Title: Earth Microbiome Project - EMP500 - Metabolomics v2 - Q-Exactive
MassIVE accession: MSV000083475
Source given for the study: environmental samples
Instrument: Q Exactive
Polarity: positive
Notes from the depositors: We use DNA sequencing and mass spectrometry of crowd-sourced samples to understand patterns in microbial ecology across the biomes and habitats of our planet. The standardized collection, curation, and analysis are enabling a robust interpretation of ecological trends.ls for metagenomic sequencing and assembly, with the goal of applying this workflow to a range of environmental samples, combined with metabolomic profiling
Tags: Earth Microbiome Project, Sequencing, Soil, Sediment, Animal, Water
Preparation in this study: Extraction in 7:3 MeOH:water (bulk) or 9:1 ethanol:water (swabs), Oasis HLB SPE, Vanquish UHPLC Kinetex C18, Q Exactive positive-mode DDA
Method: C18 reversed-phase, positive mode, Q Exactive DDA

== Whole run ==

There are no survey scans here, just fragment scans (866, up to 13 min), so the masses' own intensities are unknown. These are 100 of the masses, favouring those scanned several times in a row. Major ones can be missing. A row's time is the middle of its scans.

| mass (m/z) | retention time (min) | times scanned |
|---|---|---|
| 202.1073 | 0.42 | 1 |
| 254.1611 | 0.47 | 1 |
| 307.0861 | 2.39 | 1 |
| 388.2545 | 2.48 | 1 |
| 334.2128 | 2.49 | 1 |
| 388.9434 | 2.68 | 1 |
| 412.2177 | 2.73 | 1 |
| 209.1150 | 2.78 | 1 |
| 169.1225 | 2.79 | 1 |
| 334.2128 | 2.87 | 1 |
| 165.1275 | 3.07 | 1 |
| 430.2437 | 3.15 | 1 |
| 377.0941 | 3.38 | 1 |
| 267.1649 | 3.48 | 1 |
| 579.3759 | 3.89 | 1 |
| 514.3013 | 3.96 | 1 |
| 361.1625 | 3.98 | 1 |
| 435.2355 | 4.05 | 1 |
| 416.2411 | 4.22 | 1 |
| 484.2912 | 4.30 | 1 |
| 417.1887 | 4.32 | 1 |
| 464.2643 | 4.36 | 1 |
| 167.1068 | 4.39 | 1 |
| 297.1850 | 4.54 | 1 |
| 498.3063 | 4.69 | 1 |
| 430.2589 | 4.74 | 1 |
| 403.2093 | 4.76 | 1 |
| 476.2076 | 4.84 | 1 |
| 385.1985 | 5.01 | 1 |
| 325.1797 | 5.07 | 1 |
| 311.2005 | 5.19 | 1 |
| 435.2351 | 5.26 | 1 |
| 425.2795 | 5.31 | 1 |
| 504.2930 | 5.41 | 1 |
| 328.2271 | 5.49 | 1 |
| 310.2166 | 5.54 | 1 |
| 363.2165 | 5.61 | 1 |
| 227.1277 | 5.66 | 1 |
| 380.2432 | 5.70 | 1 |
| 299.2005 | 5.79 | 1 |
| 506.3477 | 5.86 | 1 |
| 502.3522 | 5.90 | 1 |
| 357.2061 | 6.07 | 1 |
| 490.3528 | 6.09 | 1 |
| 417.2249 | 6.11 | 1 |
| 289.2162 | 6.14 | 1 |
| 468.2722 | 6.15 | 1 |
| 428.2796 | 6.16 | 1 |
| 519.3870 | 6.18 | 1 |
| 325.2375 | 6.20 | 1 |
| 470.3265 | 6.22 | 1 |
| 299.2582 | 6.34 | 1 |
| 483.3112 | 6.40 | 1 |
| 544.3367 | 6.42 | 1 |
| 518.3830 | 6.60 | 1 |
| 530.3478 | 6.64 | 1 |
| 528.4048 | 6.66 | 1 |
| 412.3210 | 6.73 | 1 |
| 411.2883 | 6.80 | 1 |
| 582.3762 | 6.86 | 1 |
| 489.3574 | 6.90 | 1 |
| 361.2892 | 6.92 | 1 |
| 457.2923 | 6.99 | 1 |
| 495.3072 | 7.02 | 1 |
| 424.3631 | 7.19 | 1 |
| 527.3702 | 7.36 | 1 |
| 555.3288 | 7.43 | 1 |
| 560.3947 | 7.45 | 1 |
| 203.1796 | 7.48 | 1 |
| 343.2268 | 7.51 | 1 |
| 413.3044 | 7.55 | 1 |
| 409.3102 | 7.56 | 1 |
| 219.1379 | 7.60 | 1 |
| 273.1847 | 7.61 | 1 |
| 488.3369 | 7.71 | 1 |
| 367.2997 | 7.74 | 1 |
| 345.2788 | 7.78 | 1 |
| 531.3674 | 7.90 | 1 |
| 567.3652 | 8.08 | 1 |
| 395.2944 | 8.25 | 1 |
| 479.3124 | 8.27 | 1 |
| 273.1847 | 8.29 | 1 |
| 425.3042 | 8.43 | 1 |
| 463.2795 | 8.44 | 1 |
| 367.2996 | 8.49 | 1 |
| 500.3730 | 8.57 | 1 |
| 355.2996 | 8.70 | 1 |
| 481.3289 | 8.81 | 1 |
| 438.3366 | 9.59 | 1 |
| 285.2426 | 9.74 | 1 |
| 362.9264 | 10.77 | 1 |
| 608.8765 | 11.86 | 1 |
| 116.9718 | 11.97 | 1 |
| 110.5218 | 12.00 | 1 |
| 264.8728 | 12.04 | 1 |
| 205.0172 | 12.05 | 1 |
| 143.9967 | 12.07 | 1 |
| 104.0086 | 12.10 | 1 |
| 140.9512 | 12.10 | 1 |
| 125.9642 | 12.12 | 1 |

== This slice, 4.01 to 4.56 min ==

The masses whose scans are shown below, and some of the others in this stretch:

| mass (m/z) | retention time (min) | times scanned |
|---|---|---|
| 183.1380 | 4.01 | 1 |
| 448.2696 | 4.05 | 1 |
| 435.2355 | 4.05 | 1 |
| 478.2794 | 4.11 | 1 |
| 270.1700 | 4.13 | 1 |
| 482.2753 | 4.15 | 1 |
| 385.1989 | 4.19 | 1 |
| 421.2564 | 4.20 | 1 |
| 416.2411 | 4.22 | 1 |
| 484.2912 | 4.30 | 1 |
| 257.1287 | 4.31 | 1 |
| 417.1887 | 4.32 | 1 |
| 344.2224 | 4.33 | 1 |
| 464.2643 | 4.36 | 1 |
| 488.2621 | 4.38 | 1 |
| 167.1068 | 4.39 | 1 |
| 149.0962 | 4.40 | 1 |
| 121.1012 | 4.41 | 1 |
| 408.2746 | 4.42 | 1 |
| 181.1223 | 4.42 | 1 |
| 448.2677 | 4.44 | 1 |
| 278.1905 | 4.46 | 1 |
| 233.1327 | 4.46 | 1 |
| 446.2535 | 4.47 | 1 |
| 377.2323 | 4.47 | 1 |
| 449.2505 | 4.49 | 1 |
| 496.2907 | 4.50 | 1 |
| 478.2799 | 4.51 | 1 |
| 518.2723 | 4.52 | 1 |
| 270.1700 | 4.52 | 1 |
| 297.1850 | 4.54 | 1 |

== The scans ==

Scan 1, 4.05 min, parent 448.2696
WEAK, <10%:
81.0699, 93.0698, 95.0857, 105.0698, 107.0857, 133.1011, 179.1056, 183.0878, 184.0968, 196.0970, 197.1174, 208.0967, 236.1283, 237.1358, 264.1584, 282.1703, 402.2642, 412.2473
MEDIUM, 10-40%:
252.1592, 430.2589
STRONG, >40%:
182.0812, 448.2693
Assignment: C25H38NO6+; most likely C25H37NO6 as [M+H]+. No structure assigned. Class: Prenol lipids.
Peak formulas, by exact mass:
81.0699 C6H9+
93.0698 C7H9+
95.0857 C7H11+
105.0698 C8H9+
107.0857 C8H11+
182.0812 C9H12NO3+
184.0968 C9H14NO3+
196.0970 C10H14NO3+
197.1174 C11H17O3+
208.0967 C11H14NO3+
236.1283 C13H18NO3+
252.1592 C14H22NO3+
282.1703 C15H24NO4+
402.2642 C24H36NO4+ (CH2O2 lost)
412.2473 C25H34NO4+ (2 H2O lost)
430.2589 C25H36NO5+ (H2O lost)
448.2693 C25H38NO6+ precursor

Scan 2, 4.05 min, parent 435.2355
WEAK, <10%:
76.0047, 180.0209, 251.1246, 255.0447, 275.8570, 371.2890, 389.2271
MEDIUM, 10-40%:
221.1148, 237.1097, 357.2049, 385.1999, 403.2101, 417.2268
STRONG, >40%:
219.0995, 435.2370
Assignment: C22H36NaO7+; most likely C22H36O7 as [M+Na]+. No structure assigned.
Peak formulas, by exact mass:
219.0995 C11H16NaO3+
221.1148 C11H18NaO3+
237.1097 C11H18NaO4+
251.1246 C12H20NaO4+
403.2101 C21H32NaO6+ (CH4O lost)
435.2370 C22H36NaO7+ precursor

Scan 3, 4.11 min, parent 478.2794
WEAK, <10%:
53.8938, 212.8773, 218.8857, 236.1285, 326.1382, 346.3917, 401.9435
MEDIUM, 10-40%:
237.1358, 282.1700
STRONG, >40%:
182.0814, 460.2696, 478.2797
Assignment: Composition C26H40NO7+; not identified further.
Peak formulas, by exact mass:
182.0814 C9H12NO3+
236.1285 C13H18NO3+
237.1358 C13H19NO3+•
282.1700 C15H24NO4+
460.2696 C26H38NO6+ (H2O lost)
478.2797 C26H40NO7+ precursor

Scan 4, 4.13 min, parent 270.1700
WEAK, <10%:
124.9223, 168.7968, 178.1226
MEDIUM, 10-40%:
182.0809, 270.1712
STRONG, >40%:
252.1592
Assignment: Composition C14H24NO4+; not identified further.
Peak formulas, by exact mass:
178.1226 C11H16NO+ (C3H8O3 lost)
182.0809 C9H12NO3+ (C5H12O lost)
252.1592 C14H22NO3+ (H2O lost)
270.1712 C14H24NO4+ precursor

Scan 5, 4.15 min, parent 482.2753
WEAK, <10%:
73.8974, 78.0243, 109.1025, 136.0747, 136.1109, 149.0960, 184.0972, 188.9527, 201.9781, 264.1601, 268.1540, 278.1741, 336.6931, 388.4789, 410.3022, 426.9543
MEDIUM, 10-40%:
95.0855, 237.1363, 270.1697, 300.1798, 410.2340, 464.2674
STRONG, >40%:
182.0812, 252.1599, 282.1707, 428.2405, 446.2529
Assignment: Composition C25H40NO8+; not identified further.
Peak formulas, by exact mass:
95.0855 C7H11+
149.0960 C10H13O+
182.0812 C9H12NO3+
184.0972 C9H14NO3+
237.1363 C13H19NO3+•
252.1599 C14H22NO3+
264.1601 C15H22NO3+
268.1540 C14H22NO4+
270.1697 C14H24NO4+
278.1741 C16H24NO3+
282.1707 C15H24NO4+
300.1798 C15H26NO5+
410.2340 C25H32NO4+
428.2405 C22H36O8+•
446.2529 C25H36NO6+ (2 H2O lost)

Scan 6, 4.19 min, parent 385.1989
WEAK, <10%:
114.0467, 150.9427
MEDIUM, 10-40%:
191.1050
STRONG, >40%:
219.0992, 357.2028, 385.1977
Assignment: Composition C21H30NaO5+; not identified further.
Peak formulas, by exact mass:
191.1050 C10H16NaO2+
219.0992 C11H16NaO3+
357.2028 C20H30NaO4+ (CO lost)
385.1977 C21H30NaO5+ precursor

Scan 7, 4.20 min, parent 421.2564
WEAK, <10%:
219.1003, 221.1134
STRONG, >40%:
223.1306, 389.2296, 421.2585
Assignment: C22H38NaO6+; most likely C22H38O6 as [M+Na]+. No structure assigned.
Peak formulas, by exact mass:
223.1306 C11H20NaO3+
389.2296 C21H34NaO5+ (CH4O lost)
421.2585 C22H38NaO6+ precursor

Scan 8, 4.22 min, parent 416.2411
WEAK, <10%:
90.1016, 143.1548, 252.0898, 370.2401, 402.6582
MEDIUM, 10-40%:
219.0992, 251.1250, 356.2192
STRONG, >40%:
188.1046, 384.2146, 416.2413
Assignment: Tentative composition C22H35NNaO5+.
Peak formulas, by exact mass:
188.1046 C10H15NNaO+
219.0992 C11H16NaO3+
251.1250 C12H20NaO4+
356.2192 C20H31NNaO3+ (C2H4O2 lost)
384.2146 C21H31NNaO4+ (CH4O lost)
416.2413 C22H35NNaO5+ precursor

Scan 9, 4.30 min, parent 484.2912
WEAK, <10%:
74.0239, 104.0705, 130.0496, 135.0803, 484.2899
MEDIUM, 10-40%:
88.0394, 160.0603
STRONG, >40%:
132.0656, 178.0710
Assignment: Composition C25H42NO8+; not identified further.
Peak formulas, by exact mass:
74.0239 C2H4NO2+
88.0394 C3H6NO2+
104.0705 C4H10NO2+
130.0496 C5H8NO3+
132.0656 C5H10NO3+
135.0803 C9H11O+
160.0603 C6H10NO4+
178.0710 C6H12NO5+
484.2899 C25H42NO8+ precursor

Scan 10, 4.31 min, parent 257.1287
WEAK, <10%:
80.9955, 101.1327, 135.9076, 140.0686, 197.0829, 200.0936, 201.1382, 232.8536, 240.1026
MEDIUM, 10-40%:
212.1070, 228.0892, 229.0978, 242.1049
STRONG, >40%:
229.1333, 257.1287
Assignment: Composition C15H17N2O2+; not identified further.
Peak formulas, by exact mass:
197.0829 C13H11NO+•
200.0936 C12H12N2O+•
201.1382 C13H17N2+ (C2O2 lost)
212.1070 C14H14NO+ (CH3NO lost)
228.0892 C13H12N2O2+•
229.0978 C13H13N2O2+ (C2H4 lost)
229.1333 C14H17N2O+ (CO lost)
240.1026 C15H14NO2+ (NH3 lost)
242.1049 C14H14N2O2+•
257.1287 C15H17N2O2+ precursor

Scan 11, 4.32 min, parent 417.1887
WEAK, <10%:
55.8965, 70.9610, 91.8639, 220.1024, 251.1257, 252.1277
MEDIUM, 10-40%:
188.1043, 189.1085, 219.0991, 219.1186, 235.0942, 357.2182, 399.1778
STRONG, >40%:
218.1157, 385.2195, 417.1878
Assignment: C21H30NaO7+; most likely C21H30O7 as [M+Na]+. No structure assigned.

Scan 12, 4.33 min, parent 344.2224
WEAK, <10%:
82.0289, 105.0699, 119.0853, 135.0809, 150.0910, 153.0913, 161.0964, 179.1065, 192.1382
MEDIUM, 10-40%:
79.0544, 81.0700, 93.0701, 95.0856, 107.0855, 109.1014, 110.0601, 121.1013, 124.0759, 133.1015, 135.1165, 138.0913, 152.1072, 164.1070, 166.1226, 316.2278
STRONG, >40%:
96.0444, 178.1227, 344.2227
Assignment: Composition C21H30NO3+; not identified further.
Peak formulas, by exact mass:
79.0544 C6H7+
81.0700 C6H9+
82.0289 C4H4NO+
93.0701 C7H9+
95.0856 C7H11+
96.0444 C5H6NO+
105.0699 C8H9+
107.0855 C8H11+
109.1014 C8H13+
110.0601 C6H8NO+
119.0853 C9H11+
124.0759 C7H10NO+
135.0809 C9H11O+
135.1165 C10H15+
138.0913 C8H12NO+
150.0910 C9H12NO+
152.1072 C9H14NO+
153.0913 C9H13O2+
161.0964 C11H13O+
164.1070 C10H14NO+
166.1226 C10H16NO+
178.1227 C11H16NO+
179.1065 C11H15O2+
192.1382 C12H18NO+
316.2278 C20H30NO2+ (CO lost)
344.2227 C21H30NO3+ precursor

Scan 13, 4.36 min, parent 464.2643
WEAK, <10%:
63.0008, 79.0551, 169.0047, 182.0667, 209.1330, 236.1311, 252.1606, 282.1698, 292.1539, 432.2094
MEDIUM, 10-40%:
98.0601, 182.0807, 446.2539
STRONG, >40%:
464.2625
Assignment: Tentative composition C25H38NO7+.
Peak formulas, by exact mass:
79.0551 C6H7+
98.0601 C5H8NO+
182.0667 C5H12NO6+
182.0807 C9H12NO3+
209.1330 C16H17+
282.1698 C15H24NO4+
292.1539 C16H22NO4+
446.2539 C25H36NO6+ (H2O lost)
464.2625 C25H38NO7+ precursor

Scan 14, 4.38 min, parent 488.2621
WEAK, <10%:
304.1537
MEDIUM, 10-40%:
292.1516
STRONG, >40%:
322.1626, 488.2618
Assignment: Tentative composition C25H39NNaO7+. A better scan would help confirm this.
Peak formulas, by exact mass:
292.1516 C14H23NNaO4+
304.1537 C17H22NO4+
322.1626 C15H25NNaO5+
488.2618 C25H39NNaO7+ precursor

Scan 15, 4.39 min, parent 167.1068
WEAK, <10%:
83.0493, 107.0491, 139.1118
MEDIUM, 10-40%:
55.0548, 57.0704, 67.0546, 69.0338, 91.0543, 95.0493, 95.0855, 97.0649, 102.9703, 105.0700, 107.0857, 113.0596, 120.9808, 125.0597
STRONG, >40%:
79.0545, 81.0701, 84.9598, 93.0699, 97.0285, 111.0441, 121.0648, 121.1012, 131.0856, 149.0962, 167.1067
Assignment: Composition C10H15O2+; not identified further. A better scan would help confirm this.
Peak formulas, by exact mass:
55.0548 C4H7+
57.0704 C4H9+
67.0546 C5H7+
69.0338 C4H5O+ (C6H10O lost)
79.0545 C6H7+ (C4H8O2 lost)
81.0701 C6H9+ (C4H6O2 lost)
83.0493 C5H7O+ (C5H8O lost)
91.0543 C7H7+ (C3H8O2 lost)
93.0699 C7H9+ (C3H6O2 lost)
95.0493 C6H7O+ (C4H8O lost)
95.0855 C7H11+ (C3H4O2 lost)
97.0285 C5H5O2+ (C5H10 lost)
97.0649 C6H9O+ (C4H6O lost)
105.0700 C8H9+ (C2H6O2 lost)
107.0491 C7H7O+ (C3H8O lost)
107.0857 C8H11+ (C2H4O2 lost)
111.0441 C6H7O2+ (C4H8 lost)
113.0596 C6H9O2+ (C4H6 lost)
121.0648 C8H9O+ (C2H6O lost)
125.0597 C7H9O2+ (C3H6 lost)
131.0856 C10H11+ (2 H2O lost)
139.1118 C9H15O+ (CO lost)
149.0962 C10H13O+ (H2O lost)
167.1067 C10H15O2+ precursor

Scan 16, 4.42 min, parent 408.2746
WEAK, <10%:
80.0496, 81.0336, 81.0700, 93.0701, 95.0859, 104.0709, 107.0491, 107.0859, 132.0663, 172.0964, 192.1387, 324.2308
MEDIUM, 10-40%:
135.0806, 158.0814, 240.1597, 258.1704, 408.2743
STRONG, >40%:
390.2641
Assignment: Composition C23H38NO5+; not identified further.
Peak formulas, by exact mass:
80.0496 C5H6N+
81.0336 C5H5O+
81.0700 C6H9+
93.0701 C7H9+
95.0859 C7H11+
104.0709 C4H10NO2+
107.0491 C7H7O+
107.0859 C8H11+
132.0663 C5H10NO3+
135.0806 C9H11O+
158.0814 C7H12NO3+
172.0964 C8H14NO3+
192.1387 C12H18NO+
240.1597 C13H22NO3+
258.1704 C13H24NO4+
390.2641 C23H36NO4+ (H2O lost)
408.2743 C23H38NO5+ precursor

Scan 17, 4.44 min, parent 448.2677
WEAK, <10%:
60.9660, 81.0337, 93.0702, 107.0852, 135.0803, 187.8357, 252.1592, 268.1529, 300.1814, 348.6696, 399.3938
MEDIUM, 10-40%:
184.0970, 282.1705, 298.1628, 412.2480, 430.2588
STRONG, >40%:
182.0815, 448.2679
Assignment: Candidate ion formulas, none certain: C25H38NO6+, score 0.75. Top candidate: [M+H]+ of C25H37NO6. Assuming C25H38NO6+: assigned product ions: 430.2588 C25H36NO5+, 412.2480 C25H34NO4+, 300.1814 C15H26NO5+, 282.1705 C15H24NO4+, 252.1592 C14H22NO3+, 184.0970 C9H14NO3+, 182.0815 C9H12NO3+, 135.0803 C9H11O+, 107.0852 C8H11+, 93.0702 C7H9+, 81.0337 C5H5O+.

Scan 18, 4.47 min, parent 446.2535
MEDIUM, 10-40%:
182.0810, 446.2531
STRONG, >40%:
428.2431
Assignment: Tentative composition C25H36NO6+.
Peak formulas, by exact mass:
182.0810 C9H12NO3+
428.2431 C25H34NO5+ (H2O lost)
446.2531 C25H36NO6+ precursor

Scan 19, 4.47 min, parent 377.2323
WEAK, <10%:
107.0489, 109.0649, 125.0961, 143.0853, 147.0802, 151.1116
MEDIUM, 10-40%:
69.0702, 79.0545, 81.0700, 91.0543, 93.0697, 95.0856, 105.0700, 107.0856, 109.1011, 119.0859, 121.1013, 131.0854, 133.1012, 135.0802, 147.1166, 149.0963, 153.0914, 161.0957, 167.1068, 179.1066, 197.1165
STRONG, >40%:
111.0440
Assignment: Composition C22H33O5+; not identified further.
Peak formulas, by exact mass:
69.0702 C5H9+
79.0545 C6H7+
81.0700 C6H9+
91.0543 C7H7+
93.0697 C7H9+
95.0856 C7H11+
105.0700 C8H9+
107.0489 C7H7O+
107.0856 C8H11+
109.0649 C7H9O+
109.1011 C8H13+
111.0440 C6H7O2+
119.0859 C9H11+
125.0961 C8H13O+
131.0854 C10H11+
135.0802 C9H11O+
143.0853 C11H11+
147.0802 C10H11O+
147.1166 C11H15+
149.0963 C10H13O+
151.1116 C10H15O+
153.0914 C9H13O2+
161.0957 C11H13O+
167.1068 C10H15O2+
179.1066 C11H15O2+
197.1165 C11H17O3+

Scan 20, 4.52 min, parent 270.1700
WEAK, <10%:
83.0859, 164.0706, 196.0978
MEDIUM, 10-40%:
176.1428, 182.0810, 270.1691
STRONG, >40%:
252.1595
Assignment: Composition C14H24NO4+; not identified further.
Peak formulas, by exact mass:
83.0859 C6H11+
176.1428 C12H18N+ (C2H6O4 lost)
182.0810 C9H12NO3+ (C5H12O lost)
196.0978 C10H14NO3+ (C4H10O lost)
252.1595 C14H22NO3+ (H2O lost)
270.1691 C14H24NO4+ precursor

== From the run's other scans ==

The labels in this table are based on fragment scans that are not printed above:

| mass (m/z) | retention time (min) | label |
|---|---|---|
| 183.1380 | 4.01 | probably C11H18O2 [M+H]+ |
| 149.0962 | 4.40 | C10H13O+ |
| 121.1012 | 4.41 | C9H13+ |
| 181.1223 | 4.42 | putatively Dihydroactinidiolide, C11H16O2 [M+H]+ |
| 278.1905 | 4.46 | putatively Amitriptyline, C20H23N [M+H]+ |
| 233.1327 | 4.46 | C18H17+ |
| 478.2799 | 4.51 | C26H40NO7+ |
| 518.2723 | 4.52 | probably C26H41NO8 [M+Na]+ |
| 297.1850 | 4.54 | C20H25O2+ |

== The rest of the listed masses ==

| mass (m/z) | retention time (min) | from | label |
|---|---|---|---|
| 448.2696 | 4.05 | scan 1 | probably C25H37NO6 [M+H]+ |
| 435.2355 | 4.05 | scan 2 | probably C22H36O7 [M+Na]+ |
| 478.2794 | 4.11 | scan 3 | C26H40NO7+ |
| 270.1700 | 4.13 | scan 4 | C14H24NO4+ |
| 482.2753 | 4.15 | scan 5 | C25H40NO8+ |
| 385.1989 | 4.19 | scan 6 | C21H30NaO5+ |
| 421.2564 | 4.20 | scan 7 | probably C22H38O6 [M+Na]+ |
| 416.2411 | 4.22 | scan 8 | tentatively C22H35NNaO5+ |
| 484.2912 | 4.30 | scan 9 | C25H42NO8+ |
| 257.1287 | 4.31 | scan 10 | C15H17N2O2+ |
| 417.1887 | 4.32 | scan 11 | probably C21H30O7 [M+Na]+ |
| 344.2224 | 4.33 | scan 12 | C21H30NO3+ |
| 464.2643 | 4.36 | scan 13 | tentatively C25H38NO7+ |
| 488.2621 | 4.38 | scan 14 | tentatively C25H39NNaO7+ |
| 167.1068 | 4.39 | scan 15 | probably C10H15O2+ |
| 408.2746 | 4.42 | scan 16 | C23H38NO5+ |
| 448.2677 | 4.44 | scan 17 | not assigned |
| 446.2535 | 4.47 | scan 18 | tentatively C25H36NO6+ |
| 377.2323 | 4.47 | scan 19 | C22H33O5+ |
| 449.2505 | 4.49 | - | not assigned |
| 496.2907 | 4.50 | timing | probably [M+H]+ of the molecule that gives 518.2723 (C26H41NO8) |
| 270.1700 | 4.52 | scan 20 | C14H24NO4+ |

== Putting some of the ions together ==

- At 4.52 min, 2 masses probably come from one molecule, C26H41NO8: 518.2723 [M+Na]+ and 496.2907 [M+H]+.